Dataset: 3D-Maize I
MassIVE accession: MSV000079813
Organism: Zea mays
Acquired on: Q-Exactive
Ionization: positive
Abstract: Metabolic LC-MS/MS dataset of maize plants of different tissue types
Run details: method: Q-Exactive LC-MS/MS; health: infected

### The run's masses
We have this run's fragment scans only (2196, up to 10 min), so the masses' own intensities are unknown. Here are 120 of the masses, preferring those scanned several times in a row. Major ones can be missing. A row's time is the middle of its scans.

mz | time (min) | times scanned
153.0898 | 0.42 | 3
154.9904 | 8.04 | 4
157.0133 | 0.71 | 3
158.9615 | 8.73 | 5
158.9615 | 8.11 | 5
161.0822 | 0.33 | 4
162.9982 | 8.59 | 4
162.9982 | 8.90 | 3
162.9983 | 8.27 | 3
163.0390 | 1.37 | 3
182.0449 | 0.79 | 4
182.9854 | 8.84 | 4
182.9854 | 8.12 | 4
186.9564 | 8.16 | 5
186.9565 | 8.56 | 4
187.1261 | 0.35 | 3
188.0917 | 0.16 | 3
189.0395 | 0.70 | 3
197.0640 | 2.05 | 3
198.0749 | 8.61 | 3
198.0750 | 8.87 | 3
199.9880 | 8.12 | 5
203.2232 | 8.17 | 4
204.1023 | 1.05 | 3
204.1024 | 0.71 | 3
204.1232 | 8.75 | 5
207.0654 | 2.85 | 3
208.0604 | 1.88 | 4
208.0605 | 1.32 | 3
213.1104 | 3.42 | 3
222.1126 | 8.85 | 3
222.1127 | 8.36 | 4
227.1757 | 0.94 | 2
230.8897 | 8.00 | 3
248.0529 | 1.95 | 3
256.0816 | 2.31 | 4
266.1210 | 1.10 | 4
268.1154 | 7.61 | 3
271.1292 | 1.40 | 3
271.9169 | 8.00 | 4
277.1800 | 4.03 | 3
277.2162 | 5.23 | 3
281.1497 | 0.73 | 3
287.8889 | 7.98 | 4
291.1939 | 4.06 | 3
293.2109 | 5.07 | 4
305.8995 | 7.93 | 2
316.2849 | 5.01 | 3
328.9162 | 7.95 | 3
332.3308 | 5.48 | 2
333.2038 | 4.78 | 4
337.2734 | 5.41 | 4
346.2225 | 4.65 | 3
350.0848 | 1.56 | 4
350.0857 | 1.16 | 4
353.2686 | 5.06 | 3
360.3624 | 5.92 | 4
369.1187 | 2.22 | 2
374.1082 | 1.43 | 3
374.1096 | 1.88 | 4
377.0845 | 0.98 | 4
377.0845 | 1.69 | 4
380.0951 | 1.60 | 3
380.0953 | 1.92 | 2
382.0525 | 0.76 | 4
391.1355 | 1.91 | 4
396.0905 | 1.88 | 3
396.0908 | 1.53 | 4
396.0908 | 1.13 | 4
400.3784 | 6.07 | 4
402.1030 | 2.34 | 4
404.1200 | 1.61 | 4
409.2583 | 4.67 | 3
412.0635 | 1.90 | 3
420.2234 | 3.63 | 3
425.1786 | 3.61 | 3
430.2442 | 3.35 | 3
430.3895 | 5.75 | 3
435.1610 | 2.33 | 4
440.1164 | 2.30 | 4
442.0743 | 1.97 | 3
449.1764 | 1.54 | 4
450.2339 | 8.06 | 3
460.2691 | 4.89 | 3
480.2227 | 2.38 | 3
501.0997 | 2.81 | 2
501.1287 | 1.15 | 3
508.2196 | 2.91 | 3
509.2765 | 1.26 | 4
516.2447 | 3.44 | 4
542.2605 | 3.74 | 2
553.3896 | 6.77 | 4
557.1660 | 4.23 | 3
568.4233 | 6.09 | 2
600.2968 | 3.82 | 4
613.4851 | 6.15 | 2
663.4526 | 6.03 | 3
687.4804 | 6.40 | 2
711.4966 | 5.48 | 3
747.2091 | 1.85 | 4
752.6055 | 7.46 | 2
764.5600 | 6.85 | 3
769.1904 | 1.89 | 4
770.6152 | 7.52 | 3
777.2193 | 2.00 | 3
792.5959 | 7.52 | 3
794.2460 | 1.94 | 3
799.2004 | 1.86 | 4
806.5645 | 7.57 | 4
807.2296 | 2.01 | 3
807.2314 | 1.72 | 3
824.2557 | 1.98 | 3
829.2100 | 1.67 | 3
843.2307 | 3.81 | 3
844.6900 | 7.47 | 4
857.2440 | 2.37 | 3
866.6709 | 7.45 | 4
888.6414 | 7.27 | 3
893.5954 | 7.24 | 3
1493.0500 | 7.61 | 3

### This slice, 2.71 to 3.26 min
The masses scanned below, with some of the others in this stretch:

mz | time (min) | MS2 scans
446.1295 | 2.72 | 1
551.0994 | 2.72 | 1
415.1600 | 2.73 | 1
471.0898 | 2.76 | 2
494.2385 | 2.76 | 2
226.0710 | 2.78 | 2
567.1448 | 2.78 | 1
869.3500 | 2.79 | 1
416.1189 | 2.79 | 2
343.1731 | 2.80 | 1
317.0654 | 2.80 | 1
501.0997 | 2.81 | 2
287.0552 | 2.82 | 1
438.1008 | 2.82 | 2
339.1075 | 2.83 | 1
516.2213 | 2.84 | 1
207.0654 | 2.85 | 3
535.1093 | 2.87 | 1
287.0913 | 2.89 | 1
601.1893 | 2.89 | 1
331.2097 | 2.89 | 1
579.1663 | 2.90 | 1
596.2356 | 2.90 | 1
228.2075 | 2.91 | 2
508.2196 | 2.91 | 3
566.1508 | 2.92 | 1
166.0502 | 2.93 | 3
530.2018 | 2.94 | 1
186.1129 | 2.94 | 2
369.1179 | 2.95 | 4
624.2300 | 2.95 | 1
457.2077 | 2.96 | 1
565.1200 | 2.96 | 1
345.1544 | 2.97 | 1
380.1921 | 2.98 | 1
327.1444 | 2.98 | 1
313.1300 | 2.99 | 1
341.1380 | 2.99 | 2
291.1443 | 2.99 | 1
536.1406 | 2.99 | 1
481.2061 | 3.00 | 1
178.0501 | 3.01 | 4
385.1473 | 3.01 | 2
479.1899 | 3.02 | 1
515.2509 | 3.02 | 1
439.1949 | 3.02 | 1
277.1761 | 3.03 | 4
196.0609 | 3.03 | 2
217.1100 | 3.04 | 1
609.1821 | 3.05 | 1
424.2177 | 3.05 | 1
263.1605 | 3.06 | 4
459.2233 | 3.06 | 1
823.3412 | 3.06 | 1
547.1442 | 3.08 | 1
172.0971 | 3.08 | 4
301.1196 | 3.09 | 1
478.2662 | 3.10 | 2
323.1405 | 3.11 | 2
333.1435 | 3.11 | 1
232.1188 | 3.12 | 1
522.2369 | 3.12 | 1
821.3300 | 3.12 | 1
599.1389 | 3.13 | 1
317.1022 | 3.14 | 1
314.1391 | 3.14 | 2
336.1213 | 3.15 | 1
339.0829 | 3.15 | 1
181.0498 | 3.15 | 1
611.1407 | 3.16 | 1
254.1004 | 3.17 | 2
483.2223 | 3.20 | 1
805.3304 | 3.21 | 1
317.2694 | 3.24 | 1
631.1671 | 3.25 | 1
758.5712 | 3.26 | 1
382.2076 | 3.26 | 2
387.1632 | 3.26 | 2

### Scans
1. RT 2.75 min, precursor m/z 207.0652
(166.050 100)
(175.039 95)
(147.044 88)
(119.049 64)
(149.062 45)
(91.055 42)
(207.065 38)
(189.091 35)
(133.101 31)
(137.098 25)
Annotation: Ion formula probably C11H11O4+.

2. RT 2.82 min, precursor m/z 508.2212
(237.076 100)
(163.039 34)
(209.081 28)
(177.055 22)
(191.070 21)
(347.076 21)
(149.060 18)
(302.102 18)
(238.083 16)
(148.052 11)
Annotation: C25H34NO10+; most likely C25H30O10 as [M+NH4]+. No structure assigned.
Peaks: 148.052: C9H8O2+• | 149.060: C9H9O2+ | 163.039: C9H7O3+ | 177.055: C10H9O3+ | 191.070: C11H11O3+ | 209.081: C11H13O4+ | 237.076: C12H13O5+ | 238.083: C12H14O5+• | 302.102: C16H16NO5+ | 347.076: C17H15O8+

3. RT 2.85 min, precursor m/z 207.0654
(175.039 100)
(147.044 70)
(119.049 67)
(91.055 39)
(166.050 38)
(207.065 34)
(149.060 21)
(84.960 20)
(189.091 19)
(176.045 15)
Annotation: Likely Sinapic acid, COc1cc(C=CC(=O)O)cc(OC)c1O (C11H12O5, [M+H-H2O]+).
Peaks: 91.055: C7H7+ benzyl/tropylium | 119.049: C8H7O+ | 147.044: C9H7O2+ coumaroyl acylium | 149.060: C9H9O2+ | 175.039: C10H7O3+ | 207.065: precursor
Structure candidates for C11H12O5 [M+H-H2O]+, most likely first: Sinapic acid, COc1cc(C=CC(=O)O)cc(OC)c1O (0.79) | not listed (0.21)

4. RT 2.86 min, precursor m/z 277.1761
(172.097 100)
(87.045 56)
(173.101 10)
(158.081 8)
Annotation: Ion formula probably C12H25N2O5+.
Peaks: 87.045: C4H7O2+ | 158.081: C7H12NO3+ | 172.097: C8H14NO3+

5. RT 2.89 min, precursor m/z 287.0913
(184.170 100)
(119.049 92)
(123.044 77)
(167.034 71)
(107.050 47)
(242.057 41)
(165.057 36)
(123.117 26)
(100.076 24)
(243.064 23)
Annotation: C16H15O5+; most likely C16H14O5 as [M+H]+. No structure assigned.
Peaks: 107.050: C7H7O+ | 119.049: C8H7O+ | 123.044: C7H7O2+ | 167.034: C8H7O4+ | 242.057: C14H10O4+•

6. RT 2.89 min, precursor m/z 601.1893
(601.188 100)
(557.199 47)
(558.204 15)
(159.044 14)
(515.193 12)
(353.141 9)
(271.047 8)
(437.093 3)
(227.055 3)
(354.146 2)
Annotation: C28H34NaO13+; most likely C28H34O13 as [M+Na]+. No structure assigned. This scan alone may not settle the call.
Peaks: 159.044: C10H7O2+ | 227.055: C10H11O6+ | 353.141: C12H26NaO10+ | 515.193: C27H31O10+ | 557.199: C27H34NaO11+ | 601.188: precursor
Structure candidates for C28H34O13 [M+Na]+, most likely first: COc1cc(C=CC(=O)OCC2OC(Oc3c(OC)cc(C=CCO)cc3OC)C(O)C(O)C2O)cc(OC)c1O (in silico) (0.17) | not listed (0.83)

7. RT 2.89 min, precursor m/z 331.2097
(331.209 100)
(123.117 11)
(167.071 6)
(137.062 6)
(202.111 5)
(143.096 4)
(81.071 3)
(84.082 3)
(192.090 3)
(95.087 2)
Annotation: By mass alone: 123.117 C9H15+, 95.087 C7H11+. No confident formula. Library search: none.

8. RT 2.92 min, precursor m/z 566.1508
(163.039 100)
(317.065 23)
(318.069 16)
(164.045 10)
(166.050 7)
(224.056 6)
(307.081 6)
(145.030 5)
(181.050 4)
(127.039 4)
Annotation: C25H28NO14+; most likely C25H24O14 as [M+NH4]+. No structure assigned.
Peaks: 127.039: C6H7O3+ | 163.039: C9H7O3+ | 166.050: C8H8NO3+ | 181.050: C9H9O4+ | 224.056: C10H10NO5+ | 307.081: C15H15O7+ | 317.065: C16H13O7+ | 318.069: C8H16NO12+

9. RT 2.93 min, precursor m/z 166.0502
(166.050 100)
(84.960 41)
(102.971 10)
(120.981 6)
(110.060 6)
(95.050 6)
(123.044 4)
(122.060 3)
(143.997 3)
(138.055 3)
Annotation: Ion formula C8H8NO3+; adduct and structure open. Possibly formed in the source.

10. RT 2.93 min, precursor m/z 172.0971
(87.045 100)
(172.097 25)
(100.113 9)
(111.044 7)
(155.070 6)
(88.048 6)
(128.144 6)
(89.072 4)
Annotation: Ion formula C8H14NO3+; adduct and structure open.
Peaks: 87.045: C4H7O2+ | 100.113: C6H14N+ | 111.044: C6H7O2+ | 155.070: C8H11O3+ | 172.097: precursor

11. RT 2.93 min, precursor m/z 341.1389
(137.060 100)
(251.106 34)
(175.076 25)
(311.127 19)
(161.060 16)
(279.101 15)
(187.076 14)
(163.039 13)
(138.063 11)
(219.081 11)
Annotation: Ion formula C20H21O5+; adduct and structure open.
Peaks: 137.060: C8H9O2+ | 161.060: C10H9O2+ | 163.039: C9H7O3+ | 175.076: C11H11O2+ | 187.076: C12H11O2+ | 219.081: C16H11O+ | 251.106: C17H15O2+ | 279.101: C18H15O3+ | 311.127: C19H19O4+

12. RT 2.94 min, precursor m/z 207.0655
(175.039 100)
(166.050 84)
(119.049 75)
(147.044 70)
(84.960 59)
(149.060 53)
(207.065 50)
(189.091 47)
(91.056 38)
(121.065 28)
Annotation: Ion formula C11H11O4+; adduct and structure open. This scan alone may not settle the call.

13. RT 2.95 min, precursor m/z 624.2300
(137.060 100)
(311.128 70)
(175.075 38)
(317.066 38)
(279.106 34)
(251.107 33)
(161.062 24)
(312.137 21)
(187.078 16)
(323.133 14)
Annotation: C29H38NO14+; most likely C29H34O14 as [M+NH4]+. No structure assigned. Class: 2-arylbenzofuran flavonoids.
Peaks: 137.060: C8H9O2+ | 175.075: C11H11O2+ | 251.107: C17H15O2+ | 311.128: C19H19O4+ | 312.137: C19H20O4+• | 317.066: C16H13O7+ | 323.133: C13H23O9+
Structure candidates for C29H34O14 [M+NH4]+, most likely first: COc1cc(C2Oc3c(OC)cc(C=CCOC4OC(COC(=O)CC(=O)O)C(O)C(O)C4O)cc3C2CO)ccc1O (in silico) (0.10) | not listed (0.90)

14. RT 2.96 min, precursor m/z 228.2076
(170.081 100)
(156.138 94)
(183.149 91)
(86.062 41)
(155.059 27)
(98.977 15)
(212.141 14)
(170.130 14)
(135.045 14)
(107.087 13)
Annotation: Ion formula probably C12H26N3O+. This scan alone may not settle the call.

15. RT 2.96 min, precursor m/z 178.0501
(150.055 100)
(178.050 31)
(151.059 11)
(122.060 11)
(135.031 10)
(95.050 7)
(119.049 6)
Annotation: Ion formula C9H8NO3+; adduct and structure open.
Peaks: 95.050: C6H7O+ | 119.049: C8H7O+ | 122.060: C7H8NO+ | 150.055: C8H8NO2+ | 178.050: precursor

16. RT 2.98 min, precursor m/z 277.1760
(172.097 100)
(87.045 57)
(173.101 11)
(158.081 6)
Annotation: Ion formula probably C12H25N2O5+.
Peaks: 87.045: C4H7O2+ | 158.081: C7H12NO3+ | 172.097: C8H14NO3+

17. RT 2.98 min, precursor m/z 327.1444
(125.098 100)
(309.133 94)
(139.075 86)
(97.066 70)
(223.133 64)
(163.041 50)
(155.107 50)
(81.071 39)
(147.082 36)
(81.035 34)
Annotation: Ion formula probably C16H23O7+.

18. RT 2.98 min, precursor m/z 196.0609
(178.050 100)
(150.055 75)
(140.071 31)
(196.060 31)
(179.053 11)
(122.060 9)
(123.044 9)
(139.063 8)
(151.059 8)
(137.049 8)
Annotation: [M+H]+ of C9H9NO4; best candidate, uncertain: 2-Hydroxy-7-methoxy-2H-1,4-benzoxazin-3(4H)-one, COc1ccc2c(c1)OC(O)C(=O)N2.
Peaks: 122.060: C7H8NO+ | 123.044: C7H7O2+ | 140.071: C7H10NO2+ | 150.055: C8H8NO2+ | 178.050: C9H8NO3+ | 196.060: precursor
Structure candidates for C9H9NO4 [M+H]+, most likely first: 2-Hydroxy-7-methoxy-2H-1,4-benzoxazin-3(4H)-one, COc1ccc2c(c1)OC(O)C(=O)N2 (0.54) | not listed (0.46)

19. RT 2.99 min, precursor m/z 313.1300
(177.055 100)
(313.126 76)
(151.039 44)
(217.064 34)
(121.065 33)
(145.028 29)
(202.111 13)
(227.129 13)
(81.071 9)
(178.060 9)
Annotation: Precursor loses C3H2O3 to 227.129. Tentative formulas, best first: C16H17N4O3+, score 0.59. The first would be C16H16N4O3 as [M+H]+. Under C16H17N4O3+: assigned product ions: 227.129 C13H15N4+, 177.055 C10H9O3+, 151.039 C8H7O3+, 145.028 C9H5O2+, 121.065 C8H9O+. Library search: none.

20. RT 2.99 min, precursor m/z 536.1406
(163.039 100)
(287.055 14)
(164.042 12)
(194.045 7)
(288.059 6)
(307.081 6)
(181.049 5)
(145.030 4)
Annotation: C24H26NO13+; most likely C24H22O13 as [M+NH4]+. No structure assigned.
Peaks: 163.039: C9H7O3+ | 181.049: C9H9O4+ | 194.045: C9H8NO4+ | 287.055: C15H11O6+ | 307.081: C15H15O7+

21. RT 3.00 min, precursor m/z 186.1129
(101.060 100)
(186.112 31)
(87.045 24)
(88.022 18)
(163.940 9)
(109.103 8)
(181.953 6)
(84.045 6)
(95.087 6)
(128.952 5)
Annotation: Ion formula probably C9H16NO3+.
Peaks: 84.045: C4H6NO+ | 87.045: C4H7O2+ | 101.060: C5H9O2+ | 186.112: precursor

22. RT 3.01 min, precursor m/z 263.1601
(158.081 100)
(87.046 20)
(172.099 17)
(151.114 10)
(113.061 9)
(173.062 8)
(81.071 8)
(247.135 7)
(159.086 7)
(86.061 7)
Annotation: Ion formula probably C11H23N2O5+. This scan alone may not settle the call.
Peaks: 86.061: C4H8NO+ | 158.081: C7H12NO3+ | 172.099: C11H12N2+•

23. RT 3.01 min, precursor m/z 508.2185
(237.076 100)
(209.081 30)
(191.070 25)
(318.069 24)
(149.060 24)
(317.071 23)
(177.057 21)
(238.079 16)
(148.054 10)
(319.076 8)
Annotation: Ion formula probably C25H34NO10+.
Peaks: 149.060: C9H9O2+ | 177.057: C13H7N+• | 191.070: C11H11O3+ | 209.081: C11H13O4+ | 237.076: C12H13O5+

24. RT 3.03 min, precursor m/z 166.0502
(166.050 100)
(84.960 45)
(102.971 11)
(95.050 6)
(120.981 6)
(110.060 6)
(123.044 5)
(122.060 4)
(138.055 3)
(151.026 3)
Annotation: Likely calcium adduct ion: CaC2H12N3O3+.

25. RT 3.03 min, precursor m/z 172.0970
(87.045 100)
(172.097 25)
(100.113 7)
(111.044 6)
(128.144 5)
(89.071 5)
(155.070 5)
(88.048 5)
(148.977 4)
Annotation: Ion formula C8H14NO3+; adduct and structure open.
Peaks: 87.045: C4H7O2+ | 100.113: C6H14N+ | 111.044: C6H7O2+ | 155.070: C8H11O3+ | 172.097: precursor

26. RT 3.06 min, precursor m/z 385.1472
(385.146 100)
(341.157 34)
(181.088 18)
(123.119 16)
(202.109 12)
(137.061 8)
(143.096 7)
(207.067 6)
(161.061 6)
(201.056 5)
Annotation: Ion formula C16H26NaO9+; adduct and structure open. Another ion of the same compound would help confirm this.

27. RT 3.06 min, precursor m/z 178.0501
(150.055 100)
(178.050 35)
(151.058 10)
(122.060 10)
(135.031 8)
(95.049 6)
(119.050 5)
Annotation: Ion formula C9H8NO3+; adduct and structure open.
Peaks: 95.049: C6H7O+ | 119.050: C8H7O+ | 122.060: C7H8NO+ | 150.055: C8H8NO2+ | 178.050: precursor

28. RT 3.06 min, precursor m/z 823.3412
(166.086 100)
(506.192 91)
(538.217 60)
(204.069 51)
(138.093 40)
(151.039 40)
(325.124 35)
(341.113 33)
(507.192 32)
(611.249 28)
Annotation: C41H51N4O14+; most likely C41H50N4O14 as [M+H]+. No structure assigned.
Peaks: 151.039: C8H7O3+ | 166.086: C9H12NO2+ | 204.069: C14H8N2+• | 341.113: C18H17N2O5+ | 506.192: C27H28N3O7+

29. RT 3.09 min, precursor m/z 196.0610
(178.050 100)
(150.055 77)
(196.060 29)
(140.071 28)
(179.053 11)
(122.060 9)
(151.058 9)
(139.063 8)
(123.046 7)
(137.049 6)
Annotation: Ion formula probably C9H10NO4+. Another ion of the same compound would help confirm this.
Peaks: 122.060: C7H8NO+ | 140.071: C7H10NO2+ | 150.055: C8H8NO2+ | 178.050: C9H8NO3+ | 196.060: precursor

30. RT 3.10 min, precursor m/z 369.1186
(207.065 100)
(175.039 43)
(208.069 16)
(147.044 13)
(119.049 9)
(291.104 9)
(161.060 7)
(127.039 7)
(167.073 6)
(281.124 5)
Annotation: Ion formula C17H21O9+; adduct and structure open.
Peaks: 119.049: C8H7O+ | 127.039: C6H7O3+ | 147.044: C9H7O2+ | 161.060: C10H9O2+ | 175.039: C10H7O3+ | 207.065: C11H11O4+

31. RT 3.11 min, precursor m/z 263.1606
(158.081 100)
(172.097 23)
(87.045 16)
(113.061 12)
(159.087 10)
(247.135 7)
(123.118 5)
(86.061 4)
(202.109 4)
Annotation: Precursor loses C3H9NO2 to 172.097. By mass alone: 172.097 C8H14NO3+, 87.045 C4H7O2+. Tentative formulas, best first: C11H23N2O5+, score 0.33. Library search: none.

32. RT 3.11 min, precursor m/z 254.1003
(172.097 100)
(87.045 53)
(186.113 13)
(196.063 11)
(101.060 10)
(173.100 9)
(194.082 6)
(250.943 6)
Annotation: [M+Na]+ of C10H17NO5; best candidate, uncertain: 2-[acetyl(2-acetyloxyethyl)amino]ethyl acetate, CC(=O)OCCN(CCOC(C)=O)C(C)=O.
Peaks: 87.045: C4H7O2+ | 101.060: C5H9O2+ | 172.097: C8H14NO3+ | 186.113: C9H16NO3+ | 194.082: C10H12NO3+
Structure candidates for C10H17NO5 [M+Na]+, most likely first: 2-[acetyl(2-acetyloxyethyl)amino]ethyl acetate, CC(=O)OCCN(CCOC(C)=O)C(C)=O (0.63) | not listed (0.37)

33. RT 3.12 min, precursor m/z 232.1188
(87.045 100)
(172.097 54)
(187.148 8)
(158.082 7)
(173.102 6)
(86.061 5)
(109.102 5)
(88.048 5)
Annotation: C10H18NO5+; most likely C10H17NO5 as [M+H]+. No structure assigned. This scan alone may not settle the call.
Peaks: 86.061: C4H8NO+ | 87.045: C4H7O2+ | 109.102: C8H13+ | 158.082: C7H12NO3+ | 172.097: C8H14NO3+
Structure candidates for C10H17NO5 [M+H]+, most likely first: 2-[acetyl(2-acetyloxyethyl)amino]ethyl acetate, CC(=O)OCCN(CCOC(C)=O)C(C)=O (0.13) | not listed (0.87)

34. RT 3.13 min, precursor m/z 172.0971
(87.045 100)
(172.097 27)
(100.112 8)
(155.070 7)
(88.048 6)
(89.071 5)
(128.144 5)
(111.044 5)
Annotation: Ion formula C8H14NO3+; adduct and structure open.
Peaks: 87.045: C4H7O2+ | 100.112: C6H14N+ | 111.044: C6H7O2+ | 155.070: C8H11O3+ | 172.097: precursor

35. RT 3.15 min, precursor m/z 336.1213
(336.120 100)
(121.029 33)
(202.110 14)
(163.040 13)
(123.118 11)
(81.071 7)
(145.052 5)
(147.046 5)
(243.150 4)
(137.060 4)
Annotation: Ion formula probably C18H19NNaO4+.
Peaks: 81.071: C6H9+ | 121.029: C7H5O2+ | 137.060: C8H9O2+ | 145.052: C9H7NO+• | 163.040: C10H6NNa+• | 336.120: precursor

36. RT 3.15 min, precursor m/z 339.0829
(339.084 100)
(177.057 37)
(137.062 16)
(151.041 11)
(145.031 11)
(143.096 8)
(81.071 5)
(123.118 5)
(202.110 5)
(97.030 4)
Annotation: By mass alone: 123.118 C9H15+. No confident formula. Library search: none.

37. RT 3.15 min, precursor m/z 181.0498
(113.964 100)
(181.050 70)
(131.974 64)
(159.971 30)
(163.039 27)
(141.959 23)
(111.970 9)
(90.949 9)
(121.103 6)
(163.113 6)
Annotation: Ion formula probably C9H9O4+. Much of the strong signal is not assigned to this ion.

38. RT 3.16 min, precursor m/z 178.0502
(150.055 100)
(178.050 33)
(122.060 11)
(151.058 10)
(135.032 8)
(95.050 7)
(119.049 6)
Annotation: Ion formula C9H8NO3+; adduct and structure open.
Peaks: 95.050: C6H7O+ | 119.049: C8H7O+ | 122.060: C7H8NO+ | 150.055: C8H8NO2+ | 178.050: precursor

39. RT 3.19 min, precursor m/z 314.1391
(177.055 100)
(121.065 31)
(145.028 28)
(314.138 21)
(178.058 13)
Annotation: Putatively feruloyltyramine (C18H19NO4, [M+H]+): COc1cc(C=CC(O)=NCCc2ccc(O)cc2)ccc1O A positional isomer or stereoisomer could give the same spectrum.
Peaks: 121.065: C8H9O+ | 145.028: C9H5O2+ | 177.055: C10H9O3+ | 314.138: precursor

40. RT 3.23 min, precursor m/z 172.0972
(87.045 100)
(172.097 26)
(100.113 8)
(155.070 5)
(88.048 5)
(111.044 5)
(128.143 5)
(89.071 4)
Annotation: Ion formula C8H14NO3+; adduct and structure open.
Peaks: 87.045: C4H7O2+ | 100.113: C6H14N+ | 111.044: C6H7O2+ | 155.070: C8H11O3+ | 172.097: precursor

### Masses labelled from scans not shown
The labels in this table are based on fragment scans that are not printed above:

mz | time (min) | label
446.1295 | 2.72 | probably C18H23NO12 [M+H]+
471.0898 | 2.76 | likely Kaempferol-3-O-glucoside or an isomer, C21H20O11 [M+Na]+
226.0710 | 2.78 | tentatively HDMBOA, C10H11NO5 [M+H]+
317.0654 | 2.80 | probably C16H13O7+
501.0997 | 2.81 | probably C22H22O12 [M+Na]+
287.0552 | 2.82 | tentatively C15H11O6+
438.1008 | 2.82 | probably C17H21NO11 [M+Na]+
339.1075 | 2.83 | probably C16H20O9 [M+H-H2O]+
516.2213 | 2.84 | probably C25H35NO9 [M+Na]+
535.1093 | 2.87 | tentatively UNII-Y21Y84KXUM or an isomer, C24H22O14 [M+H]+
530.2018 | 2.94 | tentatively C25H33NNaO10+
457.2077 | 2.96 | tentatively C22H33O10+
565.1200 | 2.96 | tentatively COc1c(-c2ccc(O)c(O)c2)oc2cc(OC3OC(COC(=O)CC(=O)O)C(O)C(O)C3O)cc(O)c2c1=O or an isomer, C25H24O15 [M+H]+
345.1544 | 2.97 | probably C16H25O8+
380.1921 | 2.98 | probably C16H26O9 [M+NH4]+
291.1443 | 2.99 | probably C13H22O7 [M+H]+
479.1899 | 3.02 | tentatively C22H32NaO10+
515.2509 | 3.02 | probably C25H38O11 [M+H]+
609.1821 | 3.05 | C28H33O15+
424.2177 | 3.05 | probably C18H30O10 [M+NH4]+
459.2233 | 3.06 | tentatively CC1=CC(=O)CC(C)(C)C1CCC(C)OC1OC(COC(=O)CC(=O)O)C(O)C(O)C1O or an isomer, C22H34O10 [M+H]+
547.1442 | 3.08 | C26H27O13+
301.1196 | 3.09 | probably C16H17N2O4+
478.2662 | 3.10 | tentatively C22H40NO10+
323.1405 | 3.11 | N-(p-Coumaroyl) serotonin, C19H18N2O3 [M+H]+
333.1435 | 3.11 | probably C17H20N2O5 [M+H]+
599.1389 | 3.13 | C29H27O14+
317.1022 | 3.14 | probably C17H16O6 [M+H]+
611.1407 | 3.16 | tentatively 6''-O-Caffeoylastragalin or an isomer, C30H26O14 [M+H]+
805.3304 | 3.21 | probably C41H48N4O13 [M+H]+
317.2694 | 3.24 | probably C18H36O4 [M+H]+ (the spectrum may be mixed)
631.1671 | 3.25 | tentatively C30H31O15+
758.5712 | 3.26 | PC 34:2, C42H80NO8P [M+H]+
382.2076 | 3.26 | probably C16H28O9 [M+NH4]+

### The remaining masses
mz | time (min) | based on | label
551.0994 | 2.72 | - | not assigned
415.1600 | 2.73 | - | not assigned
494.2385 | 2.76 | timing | probably [M+H]+ of the molecule that gives 516.2213 (C25H35NO9)
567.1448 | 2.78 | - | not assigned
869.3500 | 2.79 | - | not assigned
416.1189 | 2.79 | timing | probably [M+H]+ of the molecule that gives 438.1008 (C17H21NO11)
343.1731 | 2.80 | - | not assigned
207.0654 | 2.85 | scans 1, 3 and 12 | likely Sinapic acid, C11H12O5 [M+H-H2O]+
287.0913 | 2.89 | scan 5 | probably C16H14O5 [M+H]+
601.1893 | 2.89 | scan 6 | probably C28H34O13 [M+Na]+
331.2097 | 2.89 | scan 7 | not assigned
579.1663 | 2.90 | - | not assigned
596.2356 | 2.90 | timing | probably [M+NH4]+ of the molecule that gives 601.1893 (C28H34O13)
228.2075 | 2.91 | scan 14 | tentatively C12H26N3O+
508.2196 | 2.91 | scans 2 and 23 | probably C25H30O10 [M+NH4]+
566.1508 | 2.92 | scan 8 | probably C25H24O14 [M+NH4]+
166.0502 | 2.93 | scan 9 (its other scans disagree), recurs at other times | probably C8H8NO3+ (perhaps background, or a peak's tail)
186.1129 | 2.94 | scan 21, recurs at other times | tentatively C9H16NO3+ (perhaps background, or a peak's tail)
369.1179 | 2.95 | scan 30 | C17H21O9+
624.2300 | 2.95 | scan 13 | probably C29H34O14 [M+NH4]+
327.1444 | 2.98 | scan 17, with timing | probably [M+H-2H2O]+ of the molecule that gives 380.1921 (C16H26O9)
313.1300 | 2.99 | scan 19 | not assigned
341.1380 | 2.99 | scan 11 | C20H21O5+
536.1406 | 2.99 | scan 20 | probably C24H22O13 [M+NH4]+
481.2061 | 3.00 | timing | probably [M+Na]+ of the molecule that gives 459.2233 (C22H34O10)
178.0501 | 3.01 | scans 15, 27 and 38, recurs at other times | C9H8NO3+ (perhaps background, or a peak's tail)
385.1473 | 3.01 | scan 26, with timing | probably [M+Na]+ of the molecule that gives 380.1921 (C16H26O9)
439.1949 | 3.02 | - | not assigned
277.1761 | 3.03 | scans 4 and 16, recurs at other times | tentatively C12H25N2O5+ (perhaps background, or a peak's tail)
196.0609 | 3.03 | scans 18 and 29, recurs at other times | tentatively 2-Hydroxy-7-methoxy-2H-1,4-benzoxazin-3(4H)-one, C9H9NO4 [M+H]+ (perhaps background, or a peak's tail)
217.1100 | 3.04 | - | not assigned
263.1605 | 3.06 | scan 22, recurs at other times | tentatively C11H23N2O5+ (perhaps background, or a peak's tail)
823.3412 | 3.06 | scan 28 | probably C41H50N4O14 [M+H]+
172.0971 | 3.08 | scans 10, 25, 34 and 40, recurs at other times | C8H14NO3+ (perhaps background, or a peak's tail)
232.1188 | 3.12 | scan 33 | probably C10H17NO5 [M+H]+
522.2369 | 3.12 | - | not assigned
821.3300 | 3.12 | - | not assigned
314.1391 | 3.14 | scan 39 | putatively feruloyltyramine, C18H19NO4 [M+H]+
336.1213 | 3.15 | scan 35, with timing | probably [M+Na]+ of the molecule that gives 314.1391 (putatively feruloyltyramine)
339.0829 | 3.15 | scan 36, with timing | probably [M+Na]+ of the molecule that gives 317.1022 (C17H16O6)
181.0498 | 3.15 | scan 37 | tentatively C9H9O4+ (the spectrum may be mixed)
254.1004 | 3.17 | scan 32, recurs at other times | tentatively 2-[acetyl(2-acetyloxyethyl)amino]ethyl acetate, C10H17NO5 [M+Na]+, usually a lab contaminant (perhaps background, or a peak's tail)
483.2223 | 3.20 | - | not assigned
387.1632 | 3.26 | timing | probably [M+Na]+ of the molecule that gives 382.2076 (C16H28O9)

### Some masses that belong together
- At 2.82 min, 2 masses probably come from one molecule, C17H21NO11: 438.1008 [M+Na]+ and 416.1189 [M+H]+.
- At 2.84 min, 2 masses probably come from one molecule, C25H35NO9: 516.2213 [M+Na]+ and 494.2385 [M+H]+.
- At 2.89 min, 2 masses probably come from one molecule, C28H34O13: 601.1893 [M+Na]+ and 596.2356 [M+NH4]+.
- At 2.98 min, 3 masses probably come from one molecule, C16H26O9: 380.1921 [M+NH4]+, 385.1473 [M+Na]+ and 327.1444 [M+H-2H2O]+.
- At 3.06 min, 2 masses probably come from one molecule, tentatively CC1=CC(=O)CC(C)(C)C1CCC(C)OC1OC(COC(=O)CC(=O)O)C(O)C(O)C1O or an isomer (C22H34O10): 459.2233 [M+H]+ and 481.2061 [M+Na]+.
- At 3.14 min, 2 masses probably come from one molecule, C17H16O6: 317.1022 [M+H]+ and 339.0829 [M+Na]+.
- At 3.14 min, 2 masses probably come from one molecule, putatively feruloyltyramine (C18H19NO4): 314.1391 [M+H]+ and 336.1213 [M+Na]+.
- At 3.26 min, 2 masses probably come from one molecule, C16H28O9: 382.2076 [M+NH4]+ and 387.1632 [M+Na]+.